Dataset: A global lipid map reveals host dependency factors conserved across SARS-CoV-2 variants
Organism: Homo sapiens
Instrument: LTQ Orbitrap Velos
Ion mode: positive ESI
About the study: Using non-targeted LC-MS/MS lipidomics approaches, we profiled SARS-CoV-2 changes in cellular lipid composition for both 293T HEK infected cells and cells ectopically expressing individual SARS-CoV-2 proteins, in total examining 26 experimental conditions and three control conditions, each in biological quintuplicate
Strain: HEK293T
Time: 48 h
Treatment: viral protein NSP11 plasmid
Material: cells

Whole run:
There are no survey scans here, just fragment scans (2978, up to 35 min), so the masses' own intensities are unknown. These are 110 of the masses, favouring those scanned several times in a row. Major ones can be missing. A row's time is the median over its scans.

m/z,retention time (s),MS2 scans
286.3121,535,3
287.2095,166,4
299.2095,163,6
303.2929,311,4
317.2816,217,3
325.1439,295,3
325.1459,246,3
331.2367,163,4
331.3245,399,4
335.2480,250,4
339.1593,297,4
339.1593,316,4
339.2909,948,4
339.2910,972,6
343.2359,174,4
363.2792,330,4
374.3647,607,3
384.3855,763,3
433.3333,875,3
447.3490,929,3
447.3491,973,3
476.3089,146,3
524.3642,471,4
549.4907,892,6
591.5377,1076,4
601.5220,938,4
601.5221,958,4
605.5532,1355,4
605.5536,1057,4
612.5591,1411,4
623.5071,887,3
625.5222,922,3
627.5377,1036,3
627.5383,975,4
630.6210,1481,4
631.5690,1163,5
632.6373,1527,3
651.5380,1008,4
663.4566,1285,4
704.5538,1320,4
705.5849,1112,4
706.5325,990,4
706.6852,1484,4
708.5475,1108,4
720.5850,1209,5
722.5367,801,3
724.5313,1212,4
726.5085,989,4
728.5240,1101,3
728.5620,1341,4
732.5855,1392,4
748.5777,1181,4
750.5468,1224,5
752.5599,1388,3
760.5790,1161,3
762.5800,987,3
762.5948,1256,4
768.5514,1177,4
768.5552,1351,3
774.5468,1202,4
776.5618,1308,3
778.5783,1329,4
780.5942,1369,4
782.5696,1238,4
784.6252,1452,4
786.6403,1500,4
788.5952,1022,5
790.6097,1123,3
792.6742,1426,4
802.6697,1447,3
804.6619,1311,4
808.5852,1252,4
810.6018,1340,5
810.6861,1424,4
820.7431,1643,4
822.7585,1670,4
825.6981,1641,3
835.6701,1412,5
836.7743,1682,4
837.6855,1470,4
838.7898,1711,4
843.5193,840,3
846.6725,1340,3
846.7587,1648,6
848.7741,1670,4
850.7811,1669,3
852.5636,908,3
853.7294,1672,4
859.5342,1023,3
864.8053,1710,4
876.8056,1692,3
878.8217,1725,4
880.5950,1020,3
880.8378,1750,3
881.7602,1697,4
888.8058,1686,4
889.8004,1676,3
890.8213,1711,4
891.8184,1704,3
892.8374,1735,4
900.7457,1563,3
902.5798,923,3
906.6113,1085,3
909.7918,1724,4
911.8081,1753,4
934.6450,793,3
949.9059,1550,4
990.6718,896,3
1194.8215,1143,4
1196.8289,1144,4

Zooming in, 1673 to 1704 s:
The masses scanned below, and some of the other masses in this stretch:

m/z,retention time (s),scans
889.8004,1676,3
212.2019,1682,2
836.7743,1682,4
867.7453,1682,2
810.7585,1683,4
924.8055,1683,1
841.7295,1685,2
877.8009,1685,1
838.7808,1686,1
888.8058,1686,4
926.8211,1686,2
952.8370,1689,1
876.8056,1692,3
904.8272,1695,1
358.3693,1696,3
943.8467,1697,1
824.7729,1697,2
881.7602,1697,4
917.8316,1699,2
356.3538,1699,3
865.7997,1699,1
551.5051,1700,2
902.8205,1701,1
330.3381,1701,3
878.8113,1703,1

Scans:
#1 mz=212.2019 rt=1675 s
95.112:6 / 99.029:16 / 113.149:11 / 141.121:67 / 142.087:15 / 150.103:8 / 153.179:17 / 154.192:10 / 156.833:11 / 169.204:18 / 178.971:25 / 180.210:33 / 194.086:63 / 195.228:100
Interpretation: Tentative composition C13H26NO+. Much of the strong signal is not assigned to this ion.

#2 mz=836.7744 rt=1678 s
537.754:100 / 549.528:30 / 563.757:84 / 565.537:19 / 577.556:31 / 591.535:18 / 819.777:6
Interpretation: Tentative composition C52H102NO6+. Much of the strong signal is not assigned to this ion.

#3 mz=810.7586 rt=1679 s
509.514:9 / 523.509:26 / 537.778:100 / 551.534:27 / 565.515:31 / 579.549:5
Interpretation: Tentative composition C50H100NO6+. Much of the strong signal is not assigned to this ion.

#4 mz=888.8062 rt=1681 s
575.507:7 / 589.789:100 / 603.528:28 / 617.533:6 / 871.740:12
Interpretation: Tentative composition C56H106NO6+. Much of the strong signal is not assigned to this ion.

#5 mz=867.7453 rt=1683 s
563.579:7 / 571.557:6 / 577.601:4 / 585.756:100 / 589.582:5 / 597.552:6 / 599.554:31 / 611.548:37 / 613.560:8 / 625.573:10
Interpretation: The ion is C54H100NaO6+. A better scan would help confirm this.

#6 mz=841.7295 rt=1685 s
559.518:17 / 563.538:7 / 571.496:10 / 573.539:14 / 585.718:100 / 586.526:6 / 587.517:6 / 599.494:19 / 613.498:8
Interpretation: The ion is C52H98NaO6+. A better scan would help confirm this.

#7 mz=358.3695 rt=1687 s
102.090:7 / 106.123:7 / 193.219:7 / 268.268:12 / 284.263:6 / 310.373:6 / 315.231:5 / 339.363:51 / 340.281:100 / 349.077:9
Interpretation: Tentative composition C22H48NO2+.

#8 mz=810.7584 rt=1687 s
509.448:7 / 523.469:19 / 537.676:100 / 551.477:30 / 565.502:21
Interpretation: Tentative composition C50H100NO6+.

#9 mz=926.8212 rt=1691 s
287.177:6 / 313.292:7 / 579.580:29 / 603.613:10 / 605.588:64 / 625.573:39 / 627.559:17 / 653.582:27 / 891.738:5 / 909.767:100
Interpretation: The ion is C59H108NO6+.

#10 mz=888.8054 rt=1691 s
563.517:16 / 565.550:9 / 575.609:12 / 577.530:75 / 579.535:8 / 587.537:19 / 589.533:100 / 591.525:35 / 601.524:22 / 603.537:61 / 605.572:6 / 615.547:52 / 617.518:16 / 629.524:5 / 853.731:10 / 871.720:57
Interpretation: The ion is C56H106NO6+.

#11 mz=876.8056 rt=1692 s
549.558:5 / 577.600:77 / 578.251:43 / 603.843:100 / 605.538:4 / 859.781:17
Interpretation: Tentative composition C55H106NO6+. Much of the strong signal is not assigned to this ion.

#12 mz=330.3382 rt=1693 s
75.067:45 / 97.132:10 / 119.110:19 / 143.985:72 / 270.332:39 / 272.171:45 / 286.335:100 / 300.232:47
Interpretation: Likely formula C20H40O2 ([M+NH4]+, ion C20H44NO2+). Much of the strong signal is not assigned to this ion.

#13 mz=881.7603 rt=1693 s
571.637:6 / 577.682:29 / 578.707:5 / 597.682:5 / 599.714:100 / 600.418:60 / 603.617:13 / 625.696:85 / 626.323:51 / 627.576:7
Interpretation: The ion is C55H102NaO6+. A better scan would help confirm this.

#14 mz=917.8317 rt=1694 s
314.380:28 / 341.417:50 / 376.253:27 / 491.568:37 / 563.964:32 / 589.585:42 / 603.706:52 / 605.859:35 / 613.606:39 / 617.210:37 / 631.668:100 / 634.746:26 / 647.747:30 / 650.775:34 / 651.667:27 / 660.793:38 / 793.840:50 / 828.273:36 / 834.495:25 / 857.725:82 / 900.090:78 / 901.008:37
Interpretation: The ion is C57H109N2O6+. This ion alone may not settle the call.

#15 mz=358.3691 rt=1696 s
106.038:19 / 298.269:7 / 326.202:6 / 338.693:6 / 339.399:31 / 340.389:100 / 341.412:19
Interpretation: Tentative composition C22H48NO2+. A better scan would help confirm this. Much of the strong signal is not assigned to this ion.

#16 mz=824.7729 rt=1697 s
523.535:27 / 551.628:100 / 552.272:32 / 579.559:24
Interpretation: Tentative composition C51H102NO6+.

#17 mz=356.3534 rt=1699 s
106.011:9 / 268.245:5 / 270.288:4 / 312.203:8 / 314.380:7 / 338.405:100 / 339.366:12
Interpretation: The ion is C22H46NO2+. A better scan would help confirm this. Much of the strong signal is not assigned to this ion.

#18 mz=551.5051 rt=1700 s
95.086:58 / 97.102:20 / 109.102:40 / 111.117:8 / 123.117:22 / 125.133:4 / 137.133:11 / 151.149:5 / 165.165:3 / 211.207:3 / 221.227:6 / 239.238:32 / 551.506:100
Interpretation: The ion is C35H67O4+. Confidence 1.00.
Peak assignments:
  95.086 C7H11+
  97.102 C7H13+
  109.102 C8H13+
  111.117 C8H15+
  123.117 C9H15+
  125.133 C9H17+
  137.133 C10H17+
  151.149 C11H19+
  165.165 C12H21+
  211.207 C14H27O+
  221.227 C16H29+
  239.238 C16H31O+
  551.506 C35H67O4+ precursor

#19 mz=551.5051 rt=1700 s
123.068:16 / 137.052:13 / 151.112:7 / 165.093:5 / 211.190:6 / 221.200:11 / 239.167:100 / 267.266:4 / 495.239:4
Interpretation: The ion is C35H67O4+. A better scan would help confirm this. Much of the strong signal is not assigned to this ion.

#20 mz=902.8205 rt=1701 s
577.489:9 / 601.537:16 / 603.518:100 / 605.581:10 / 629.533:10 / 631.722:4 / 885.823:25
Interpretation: The ion is C57H108NO6+.

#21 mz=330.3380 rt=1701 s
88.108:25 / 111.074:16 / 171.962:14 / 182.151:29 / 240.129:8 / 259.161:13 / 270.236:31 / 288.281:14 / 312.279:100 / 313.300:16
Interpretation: Tentative composition C20H44NO2+. Much of the strong signal is not assigned to this ion.

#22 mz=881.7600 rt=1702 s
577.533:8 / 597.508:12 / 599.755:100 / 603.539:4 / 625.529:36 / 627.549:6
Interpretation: The ion is C55H102NaO6+. A better scan would help confirm this. Much of the strong signal is not assigned to this ion.

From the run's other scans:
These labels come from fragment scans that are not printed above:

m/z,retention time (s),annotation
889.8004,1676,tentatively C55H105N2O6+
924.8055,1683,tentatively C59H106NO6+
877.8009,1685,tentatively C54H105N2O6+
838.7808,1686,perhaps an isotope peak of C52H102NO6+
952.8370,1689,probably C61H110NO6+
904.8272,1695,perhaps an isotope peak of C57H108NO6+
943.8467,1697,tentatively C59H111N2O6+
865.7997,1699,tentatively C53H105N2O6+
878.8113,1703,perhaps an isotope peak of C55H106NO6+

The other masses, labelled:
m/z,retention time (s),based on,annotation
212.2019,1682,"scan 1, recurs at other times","tentatively C13H26NO+ (the spectrum may be mixed) (perhaps background, or a peak's tail)"
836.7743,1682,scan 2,tentatively C52H102NO6+ (the spectrum may be mixed)
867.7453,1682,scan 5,probably C54H100NaO6+
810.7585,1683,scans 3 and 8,tentatively C50H100NO6+ (the spectrum may be mixed)
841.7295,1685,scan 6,probably C52H98NaO6+
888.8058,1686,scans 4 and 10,tentatively C56H106NO6+ (the spectrum may be mixed)
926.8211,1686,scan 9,probably C59H108NO6+
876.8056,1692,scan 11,tentatively C55H106NO6+ (the spectrum may be mixed)
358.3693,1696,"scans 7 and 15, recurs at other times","tentatively C22H48NO2+ (perhaps background, or a peak's tail)"
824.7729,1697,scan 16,tentatively C51H102NO6+
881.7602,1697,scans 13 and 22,probably C55H102NaO6+
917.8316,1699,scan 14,probably C57H109N2O6+
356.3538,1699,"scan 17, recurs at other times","probably C22H46NO2+ (the spectrum may be mixed) (perhaps background, or a peak's tail)"
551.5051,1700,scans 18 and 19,C35H67O4+
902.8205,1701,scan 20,probably C57H108NO6+
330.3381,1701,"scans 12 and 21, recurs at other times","probably C20H40O2 [M+NH4]+ (the spectrum may be mixed) (perhaps background, or a peak's tail)"